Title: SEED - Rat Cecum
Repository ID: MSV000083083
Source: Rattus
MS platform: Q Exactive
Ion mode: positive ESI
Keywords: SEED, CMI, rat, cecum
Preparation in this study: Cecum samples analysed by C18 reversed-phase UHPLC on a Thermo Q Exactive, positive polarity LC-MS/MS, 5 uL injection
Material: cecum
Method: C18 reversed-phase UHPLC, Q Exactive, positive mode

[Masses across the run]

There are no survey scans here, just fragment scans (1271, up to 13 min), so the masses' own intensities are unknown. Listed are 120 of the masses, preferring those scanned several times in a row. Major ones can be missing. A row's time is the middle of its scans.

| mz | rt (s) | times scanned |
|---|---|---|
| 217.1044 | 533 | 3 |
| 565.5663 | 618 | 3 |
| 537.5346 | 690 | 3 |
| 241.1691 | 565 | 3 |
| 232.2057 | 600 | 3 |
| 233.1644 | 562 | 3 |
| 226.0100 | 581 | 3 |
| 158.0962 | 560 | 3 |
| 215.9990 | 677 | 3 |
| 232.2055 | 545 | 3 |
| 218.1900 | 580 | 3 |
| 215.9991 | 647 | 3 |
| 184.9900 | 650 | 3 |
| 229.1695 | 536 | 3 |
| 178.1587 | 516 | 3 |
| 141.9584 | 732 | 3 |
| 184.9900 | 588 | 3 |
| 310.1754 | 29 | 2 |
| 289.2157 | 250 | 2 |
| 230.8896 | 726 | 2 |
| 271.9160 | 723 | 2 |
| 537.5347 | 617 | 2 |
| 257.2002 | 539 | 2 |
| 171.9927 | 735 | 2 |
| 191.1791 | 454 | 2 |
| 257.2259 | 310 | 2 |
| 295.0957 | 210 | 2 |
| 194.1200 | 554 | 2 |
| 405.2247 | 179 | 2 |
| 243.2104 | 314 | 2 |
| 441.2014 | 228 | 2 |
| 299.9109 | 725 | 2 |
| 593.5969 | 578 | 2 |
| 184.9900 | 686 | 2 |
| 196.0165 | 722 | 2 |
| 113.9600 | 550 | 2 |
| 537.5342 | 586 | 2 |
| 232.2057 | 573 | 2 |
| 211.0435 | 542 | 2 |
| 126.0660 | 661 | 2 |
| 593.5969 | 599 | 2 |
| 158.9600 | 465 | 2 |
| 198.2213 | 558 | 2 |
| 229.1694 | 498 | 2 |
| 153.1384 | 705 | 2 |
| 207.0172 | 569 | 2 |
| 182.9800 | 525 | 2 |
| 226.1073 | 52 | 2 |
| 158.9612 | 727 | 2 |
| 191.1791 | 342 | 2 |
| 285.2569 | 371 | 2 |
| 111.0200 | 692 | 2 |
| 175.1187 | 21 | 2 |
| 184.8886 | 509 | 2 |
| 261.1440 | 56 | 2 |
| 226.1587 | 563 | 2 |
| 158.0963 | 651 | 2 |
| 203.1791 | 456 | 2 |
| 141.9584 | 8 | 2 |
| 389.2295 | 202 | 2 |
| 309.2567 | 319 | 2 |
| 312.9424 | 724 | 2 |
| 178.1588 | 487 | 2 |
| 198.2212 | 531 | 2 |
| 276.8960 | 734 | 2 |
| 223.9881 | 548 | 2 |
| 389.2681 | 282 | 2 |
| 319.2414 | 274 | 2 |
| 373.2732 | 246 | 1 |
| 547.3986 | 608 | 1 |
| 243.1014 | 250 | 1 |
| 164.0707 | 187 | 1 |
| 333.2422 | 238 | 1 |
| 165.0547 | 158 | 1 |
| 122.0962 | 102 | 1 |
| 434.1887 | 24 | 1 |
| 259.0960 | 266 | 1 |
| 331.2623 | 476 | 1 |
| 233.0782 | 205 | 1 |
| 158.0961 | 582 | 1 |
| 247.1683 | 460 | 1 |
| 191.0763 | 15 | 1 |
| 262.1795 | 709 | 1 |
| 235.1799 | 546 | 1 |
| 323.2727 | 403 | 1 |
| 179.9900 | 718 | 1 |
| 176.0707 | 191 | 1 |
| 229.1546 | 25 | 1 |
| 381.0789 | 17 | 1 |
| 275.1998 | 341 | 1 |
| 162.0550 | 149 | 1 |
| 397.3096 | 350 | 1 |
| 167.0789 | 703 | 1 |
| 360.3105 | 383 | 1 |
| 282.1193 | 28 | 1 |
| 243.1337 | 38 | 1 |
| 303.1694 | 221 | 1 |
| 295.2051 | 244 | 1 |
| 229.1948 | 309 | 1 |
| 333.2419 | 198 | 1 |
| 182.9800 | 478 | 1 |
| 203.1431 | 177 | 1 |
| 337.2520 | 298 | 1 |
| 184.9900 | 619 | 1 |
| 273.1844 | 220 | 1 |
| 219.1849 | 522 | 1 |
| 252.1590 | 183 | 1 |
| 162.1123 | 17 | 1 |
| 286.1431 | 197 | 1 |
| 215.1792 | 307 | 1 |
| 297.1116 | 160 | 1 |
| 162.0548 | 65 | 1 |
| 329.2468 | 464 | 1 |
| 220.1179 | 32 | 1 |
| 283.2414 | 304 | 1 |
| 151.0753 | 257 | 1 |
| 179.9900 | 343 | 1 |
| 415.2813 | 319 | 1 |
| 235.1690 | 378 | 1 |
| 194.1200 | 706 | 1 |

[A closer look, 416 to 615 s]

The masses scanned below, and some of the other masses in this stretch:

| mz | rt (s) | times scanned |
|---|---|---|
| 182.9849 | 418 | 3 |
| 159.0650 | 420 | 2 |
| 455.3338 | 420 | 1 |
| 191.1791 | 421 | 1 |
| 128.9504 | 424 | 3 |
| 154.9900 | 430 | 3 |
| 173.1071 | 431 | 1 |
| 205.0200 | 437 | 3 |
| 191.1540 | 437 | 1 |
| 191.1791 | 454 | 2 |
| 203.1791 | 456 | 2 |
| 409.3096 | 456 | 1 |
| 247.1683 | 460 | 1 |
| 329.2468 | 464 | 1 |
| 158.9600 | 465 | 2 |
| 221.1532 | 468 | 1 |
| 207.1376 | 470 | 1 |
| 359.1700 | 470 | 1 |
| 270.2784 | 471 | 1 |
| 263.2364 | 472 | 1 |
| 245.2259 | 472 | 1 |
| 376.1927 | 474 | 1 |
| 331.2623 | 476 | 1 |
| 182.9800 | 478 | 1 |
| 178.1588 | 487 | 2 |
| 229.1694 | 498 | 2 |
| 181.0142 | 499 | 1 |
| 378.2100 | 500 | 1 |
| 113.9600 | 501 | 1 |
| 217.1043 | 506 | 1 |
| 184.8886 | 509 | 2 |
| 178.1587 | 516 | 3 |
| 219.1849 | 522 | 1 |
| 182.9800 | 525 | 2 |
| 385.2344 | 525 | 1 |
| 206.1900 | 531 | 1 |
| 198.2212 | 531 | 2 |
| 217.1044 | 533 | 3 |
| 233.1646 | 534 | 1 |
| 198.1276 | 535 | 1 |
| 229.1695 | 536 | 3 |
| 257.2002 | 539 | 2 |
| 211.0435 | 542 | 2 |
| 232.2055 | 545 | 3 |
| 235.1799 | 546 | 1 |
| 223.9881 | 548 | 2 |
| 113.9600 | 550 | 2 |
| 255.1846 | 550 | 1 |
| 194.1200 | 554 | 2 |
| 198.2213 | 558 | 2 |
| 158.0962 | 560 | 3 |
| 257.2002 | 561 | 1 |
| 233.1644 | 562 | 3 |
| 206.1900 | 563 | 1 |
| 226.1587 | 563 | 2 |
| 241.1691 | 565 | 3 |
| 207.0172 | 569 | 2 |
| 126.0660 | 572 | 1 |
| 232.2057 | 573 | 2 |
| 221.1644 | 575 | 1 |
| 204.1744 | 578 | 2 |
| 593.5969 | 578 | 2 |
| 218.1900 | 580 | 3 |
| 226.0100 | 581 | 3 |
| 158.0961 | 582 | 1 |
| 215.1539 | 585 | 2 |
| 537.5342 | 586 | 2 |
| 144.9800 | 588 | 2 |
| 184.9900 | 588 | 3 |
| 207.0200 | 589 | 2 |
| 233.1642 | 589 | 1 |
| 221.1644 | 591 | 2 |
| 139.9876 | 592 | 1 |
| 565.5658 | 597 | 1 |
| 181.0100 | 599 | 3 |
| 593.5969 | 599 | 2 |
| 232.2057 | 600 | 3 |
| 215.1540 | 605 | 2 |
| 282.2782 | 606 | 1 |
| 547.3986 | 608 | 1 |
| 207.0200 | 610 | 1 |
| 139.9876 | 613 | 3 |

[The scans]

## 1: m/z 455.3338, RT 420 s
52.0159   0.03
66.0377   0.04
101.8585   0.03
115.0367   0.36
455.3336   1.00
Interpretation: Best ion formula, uncertain: C24H48NaO6+. Estimated probability 0.90.

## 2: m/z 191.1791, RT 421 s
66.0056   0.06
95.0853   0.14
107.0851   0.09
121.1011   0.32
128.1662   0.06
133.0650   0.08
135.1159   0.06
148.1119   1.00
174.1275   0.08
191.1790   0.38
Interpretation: Ion formula C14H23+; adduct and structure open. A better scan would help confirm this.

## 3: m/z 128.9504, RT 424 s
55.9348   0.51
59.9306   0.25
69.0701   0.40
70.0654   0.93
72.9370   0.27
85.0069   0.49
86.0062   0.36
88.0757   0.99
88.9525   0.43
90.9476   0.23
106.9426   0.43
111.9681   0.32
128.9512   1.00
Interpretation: Reads as iron adduct ion (FeC2H3NO2+). A better scan would help confirm this. Estimated probability 0.95.

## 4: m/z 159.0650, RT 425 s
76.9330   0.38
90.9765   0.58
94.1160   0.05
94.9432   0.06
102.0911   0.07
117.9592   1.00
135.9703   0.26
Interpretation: Likely inorganic or metal-containing ion. Estimated probability 0.80.

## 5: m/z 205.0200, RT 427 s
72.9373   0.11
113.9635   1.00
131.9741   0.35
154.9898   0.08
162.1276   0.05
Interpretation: Likely inorganic or metal-containing ion. Estimated probability 0.80.

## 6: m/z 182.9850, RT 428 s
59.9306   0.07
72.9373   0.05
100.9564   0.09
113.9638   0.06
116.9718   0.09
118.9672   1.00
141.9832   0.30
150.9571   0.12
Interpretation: Likely inorganic or metal-containing ion. Estimated probability 0.80.

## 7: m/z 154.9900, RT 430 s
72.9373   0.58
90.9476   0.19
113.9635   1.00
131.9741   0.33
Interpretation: Likely inorganic or metal-containing ion. Estimated probability 0.80.

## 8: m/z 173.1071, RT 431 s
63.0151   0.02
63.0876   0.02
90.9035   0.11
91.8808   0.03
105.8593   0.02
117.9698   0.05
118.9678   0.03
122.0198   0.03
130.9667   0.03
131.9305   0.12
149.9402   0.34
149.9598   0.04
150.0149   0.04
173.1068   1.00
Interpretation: Likely inorganic or metal-containing ion. Estimated probability 0.80.

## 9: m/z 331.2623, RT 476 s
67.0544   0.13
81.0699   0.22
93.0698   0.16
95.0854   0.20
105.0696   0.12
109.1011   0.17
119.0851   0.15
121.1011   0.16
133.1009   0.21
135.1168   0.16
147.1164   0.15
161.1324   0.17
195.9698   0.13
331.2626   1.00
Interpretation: Assigned ions: 133.1009 C10H13+, 81.0699 C6H9+. Ion formula C22H35O2+; adduct and structure open. Estimated probability 1.00.

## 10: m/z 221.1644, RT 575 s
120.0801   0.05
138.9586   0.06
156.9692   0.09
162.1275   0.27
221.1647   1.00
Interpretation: C13H21N2O+; most likely C13H20N2O as [M+H]+. No structure assigned. A better scan would help confirm this. Estimated probability 0.82.

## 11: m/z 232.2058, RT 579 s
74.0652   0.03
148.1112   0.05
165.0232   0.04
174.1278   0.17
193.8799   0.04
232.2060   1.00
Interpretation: Fragment formulas: 174.1278 C12H16N+, 148.1112 C10H14N+. C16H26N+; most likely C16H25N as [M+H]+. No structure assigned. Estimated probability 0.74.

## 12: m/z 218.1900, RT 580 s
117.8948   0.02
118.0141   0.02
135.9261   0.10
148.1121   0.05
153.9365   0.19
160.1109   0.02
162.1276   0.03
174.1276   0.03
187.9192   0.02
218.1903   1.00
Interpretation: Ion formula C15H24N+; adduct and structure open. A better scan would help confirm this.

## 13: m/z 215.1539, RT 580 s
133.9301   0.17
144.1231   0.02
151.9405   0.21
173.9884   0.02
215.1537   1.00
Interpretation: Likely inorganic or metal-containing ion. Estimated probability 0.80.

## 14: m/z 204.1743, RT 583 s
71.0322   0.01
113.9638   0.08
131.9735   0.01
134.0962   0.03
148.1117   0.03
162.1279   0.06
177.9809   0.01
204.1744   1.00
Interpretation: Peaks explained: 162.1279 C11H16N+, 148.1117 C10H14N+. Best ion formula, uncertain: C14H22N+.

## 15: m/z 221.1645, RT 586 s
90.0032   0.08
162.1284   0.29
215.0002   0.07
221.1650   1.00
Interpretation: C13H21N2O+; most likely C13H20N2O as [M+H]+. No structure assigned. A better scan would help confirm this. Estimated probability 0.82.

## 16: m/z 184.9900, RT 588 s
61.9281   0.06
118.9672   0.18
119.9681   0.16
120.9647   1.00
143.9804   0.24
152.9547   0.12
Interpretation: Likely inorganic or metal-containing ion. Estimated probability 0.80.

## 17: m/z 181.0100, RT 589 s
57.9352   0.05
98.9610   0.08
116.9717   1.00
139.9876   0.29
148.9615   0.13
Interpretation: Likely inorganic or metal-containing ion. Estimated probability 0.80.

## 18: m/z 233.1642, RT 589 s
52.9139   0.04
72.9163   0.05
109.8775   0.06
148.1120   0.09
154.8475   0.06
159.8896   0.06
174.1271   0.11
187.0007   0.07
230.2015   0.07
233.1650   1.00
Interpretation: Ion formula C14H21N2O+; adduct and structure open. A better scan would help confirm this.

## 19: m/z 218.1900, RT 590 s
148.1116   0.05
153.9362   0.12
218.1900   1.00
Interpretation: Ion formula C15H24N+; adduct and structure open. A better scan would help confirm this.

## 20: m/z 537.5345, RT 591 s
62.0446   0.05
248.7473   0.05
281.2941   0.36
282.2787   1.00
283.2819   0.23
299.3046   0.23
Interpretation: Fragments: 299.3046 C18H39N2O+, 282.2787 C18H36NO+, 281.2941 C18H37N2+. Tentatively N-[2-(hexadecanoylamino)ethyl]hexadecanamide, CCCCCCCCCCCCCCCC(=O)NCCNC(=O)CCCCCCCCCCCCCCC or a related isomer (C34H68N2O2, [M+H]+). Estimated probability 0.68.

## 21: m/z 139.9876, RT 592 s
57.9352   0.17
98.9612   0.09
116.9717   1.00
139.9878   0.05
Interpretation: Likely inorganic or metal-containing ion. Estimated probability 0.80.

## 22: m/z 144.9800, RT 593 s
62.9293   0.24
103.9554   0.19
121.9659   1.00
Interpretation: Likely inorganic or metal-containing ion. A better scan would help confirm this. Estimated probability 0.77.

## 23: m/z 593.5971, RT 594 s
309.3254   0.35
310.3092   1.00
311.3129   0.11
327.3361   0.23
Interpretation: Fragments: 327.3361 C20H43N2O+, 310.3092 C20H40NO+, 309.3254 C20H41N2+. Likely CCCCCCCCCCCCCCCCCC(=O)NCCNC(=O)CCCCCCCCCCCCCCCCC or a close isomer (C38H76N2O2, [M+H]+). Estimated probability 0.75.

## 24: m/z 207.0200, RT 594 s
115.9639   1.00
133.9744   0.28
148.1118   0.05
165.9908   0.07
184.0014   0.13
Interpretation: Likely inorganic or metal-containing ion. A better scan would help confirm this. Estimated probability 0.78.

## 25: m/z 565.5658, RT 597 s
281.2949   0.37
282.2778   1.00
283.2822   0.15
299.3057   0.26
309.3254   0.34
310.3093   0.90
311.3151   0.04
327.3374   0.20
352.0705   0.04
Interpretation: Assigned product ions: 310.3093 C20H40NO+, 282.2778 C18H36NO+. Likely N-[2-(hexadecanoylamino)ethyl]octadecanamide, CCCCCCCCCCCCCCCCCC(=O)NCCNC(=O)CCCCCCCCCCCCCCC or a close isomer (C36H72N2O2, [M+H]+). Estimated probability 0.73. Class: Fatty Acyls.

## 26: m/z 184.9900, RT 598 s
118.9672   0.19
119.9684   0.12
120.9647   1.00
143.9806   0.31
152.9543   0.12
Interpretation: Likely inorganic or metal-containing ion. Estimated probability 0.80.

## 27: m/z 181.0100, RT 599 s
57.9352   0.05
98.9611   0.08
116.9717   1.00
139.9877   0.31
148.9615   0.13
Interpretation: Likely inorganic or metal-containing ion. Estimated probability 0.80.

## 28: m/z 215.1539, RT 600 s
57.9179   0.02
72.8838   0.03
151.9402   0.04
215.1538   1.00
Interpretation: Best ion formula, uncertain: C14H19N2+.

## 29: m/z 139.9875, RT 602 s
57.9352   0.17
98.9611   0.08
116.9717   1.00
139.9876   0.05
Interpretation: Likely inorganic or metal-containing ion. Estimated probability 0.80.

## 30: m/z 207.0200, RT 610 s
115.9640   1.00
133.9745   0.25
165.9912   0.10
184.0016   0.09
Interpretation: Likely inorganic or metal-containing ion. A better scan would help confirm this. Estimated probability 0.78.

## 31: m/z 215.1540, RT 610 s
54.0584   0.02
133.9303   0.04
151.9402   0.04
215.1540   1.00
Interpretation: Best ion formula, uncertain: C14H19N2+. A better scan would help confirm this.

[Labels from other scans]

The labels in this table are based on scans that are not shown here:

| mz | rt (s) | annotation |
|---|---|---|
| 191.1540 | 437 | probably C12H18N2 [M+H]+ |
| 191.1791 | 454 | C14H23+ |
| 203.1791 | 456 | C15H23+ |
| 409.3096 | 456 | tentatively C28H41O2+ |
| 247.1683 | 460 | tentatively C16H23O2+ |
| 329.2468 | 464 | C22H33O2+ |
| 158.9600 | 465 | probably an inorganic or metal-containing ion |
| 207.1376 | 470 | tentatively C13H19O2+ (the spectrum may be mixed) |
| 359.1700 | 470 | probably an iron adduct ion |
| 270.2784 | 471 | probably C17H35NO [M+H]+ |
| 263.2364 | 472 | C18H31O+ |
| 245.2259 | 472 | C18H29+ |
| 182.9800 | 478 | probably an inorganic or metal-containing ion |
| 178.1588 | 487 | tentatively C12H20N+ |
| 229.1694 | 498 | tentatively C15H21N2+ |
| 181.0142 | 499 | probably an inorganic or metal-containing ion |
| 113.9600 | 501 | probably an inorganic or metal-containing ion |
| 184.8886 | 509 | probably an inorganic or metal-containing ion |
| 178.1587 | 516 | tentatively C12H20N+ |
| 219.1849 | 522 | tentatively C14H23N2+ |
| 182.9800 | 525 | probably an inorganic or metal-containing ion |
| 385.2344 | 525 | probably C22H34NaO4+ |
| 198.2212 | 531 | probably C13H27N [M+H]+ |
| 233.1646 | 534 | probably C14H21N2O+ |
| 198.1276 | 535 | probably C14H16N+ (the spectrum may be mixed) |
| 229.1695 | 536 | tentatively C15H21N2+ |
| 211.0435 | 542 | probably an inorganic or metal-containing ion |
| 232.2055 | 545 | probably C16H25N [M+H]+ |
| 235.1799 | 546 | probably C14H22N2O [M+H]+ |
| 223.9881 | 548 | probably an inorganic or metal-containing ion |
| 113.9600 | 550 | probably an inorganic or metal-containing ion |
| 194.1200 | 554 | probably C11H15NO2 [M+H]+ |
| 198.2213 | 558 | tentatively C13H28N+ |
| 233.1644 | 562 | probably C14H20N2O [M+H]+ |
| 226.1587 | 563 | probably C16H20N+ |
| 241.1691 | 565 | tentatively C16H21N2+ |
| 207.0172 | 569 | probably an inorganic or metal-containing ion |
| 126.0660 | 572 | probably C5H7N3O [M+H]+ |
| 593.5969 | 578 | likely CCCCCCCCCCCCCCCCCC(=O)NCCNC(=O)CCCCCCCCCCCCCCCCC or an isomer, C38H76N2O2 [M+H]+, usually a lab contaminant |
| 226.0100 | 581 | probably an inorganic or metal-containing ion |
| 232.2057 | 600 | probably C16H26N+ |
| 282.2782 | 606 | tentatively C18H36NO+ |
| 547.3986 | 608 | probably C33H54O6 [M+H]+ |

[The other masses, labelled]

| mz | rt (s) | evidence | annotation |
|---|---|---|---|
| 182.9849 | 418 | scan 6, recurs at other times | probably an inorganic or metal-containing ion (perhaps background, or a peak's tail) |
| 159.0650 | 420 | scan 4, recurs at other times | probably an inorganic or metal-containing ion (perhaps background, or a peak's tail) |
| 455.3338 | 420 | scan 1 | tentatively C24H48NaO6+ |
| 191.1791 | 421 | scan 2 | probably C14H23+ |
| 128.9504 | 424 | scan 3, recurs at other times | probably an iron adduct ion (perhaps background, or a peak's tail) |
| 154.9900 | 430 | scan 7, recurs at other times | probably an inorganic or metal-containing ion (perhaps background, or a peak's tail) |
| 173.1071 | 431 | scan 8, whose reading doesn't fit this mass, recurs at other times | not assigned (perhaps background, or a peak's tail) |
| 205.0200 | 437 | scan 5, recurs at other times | probably an inorganic or metal-containing ion (perhaps background, or a peak's tail) |
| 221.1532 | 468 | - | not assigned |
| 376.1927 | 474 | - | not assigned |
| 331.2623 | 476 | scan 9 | C22H35O2+ |
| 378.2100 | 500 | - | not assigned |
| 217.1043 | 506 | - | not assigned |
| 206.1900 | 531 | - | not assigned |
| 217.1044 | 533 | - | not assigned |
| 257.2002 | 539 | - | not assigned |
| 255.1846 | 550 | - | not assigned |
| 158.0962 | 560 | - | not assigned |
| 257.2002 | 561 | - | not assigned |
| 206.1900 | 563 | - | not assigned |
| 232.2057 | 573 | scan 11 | probably C16H25N [M+H]+ |
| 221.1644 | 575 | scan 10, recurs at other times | probably C13H20N2O [M+H]+ (perhaps background, or a peak's tail) |
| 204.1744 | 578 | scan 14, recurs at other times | tentatively C14H22N+ (perhaps background, or a peak's tail) |
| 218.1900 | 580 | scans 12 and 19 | probably C15H24N+ |
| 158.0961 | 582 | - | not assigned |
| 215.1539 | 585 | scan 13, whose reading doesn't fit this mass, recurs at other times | not assigned (perhaps background, or a peak's tail) |
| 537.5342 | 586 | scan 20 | tentatively N-[2-(hexadecanoylamino)ethyl]hexadecanamide or an isomer, C34H68N2O2 [M+H]+, usually a lab contaminant |
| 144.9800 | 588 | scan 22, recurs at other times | probably an inorganic or metal-containing ion (perhaps background, or a peak's tail) |
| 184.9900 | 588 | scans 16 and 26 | probably an inorganic or metal-containing ion |
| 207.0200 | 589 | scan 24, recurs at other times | probably an inorganic or metal-containing ion (perhaps background, or a peak's tail) |
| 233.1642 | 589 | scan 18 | probably C14H21N2O+ |
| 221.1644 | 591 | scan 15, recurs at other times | probably C13H20N2O [M+H]+ (perhaps background, or a peak's tail) |
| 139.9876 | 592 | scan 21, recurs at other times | probably an inorganic or metal-containing ion (perhaps background, or a peak's tail) |
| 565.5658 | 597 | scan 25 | likely N-[2-(hexadecanoylamino)ethyl]octadecanamide or an isomer, C36H72N2O2 [M+H]+, usually a lab contaminant |
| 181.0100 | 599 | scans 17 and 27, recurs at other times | probably an inorganic or metal-containing ion (perhaps background, or a peak's tail) |
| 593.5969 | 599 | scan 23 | likely CCCCCCCCCCCCCCCCCC(=O)NCCNC(=O)CCCCCCCCCCCCCCCCC or an isomer, C38H76N2O2 [M+H]+, usually a lab contaminant |
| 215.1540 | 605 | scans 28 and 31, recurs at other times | tentatively C14H19N2+ (perhaps background, or a peak's tail) |
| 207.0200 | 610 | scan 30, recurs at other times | probably an inorganic or metal-containing ion (perhaps background, or a peak's tail) |
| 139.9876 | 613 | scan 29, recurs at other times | probably an inorganic or metal-containing ion (perhaps background, or a peak's tail) |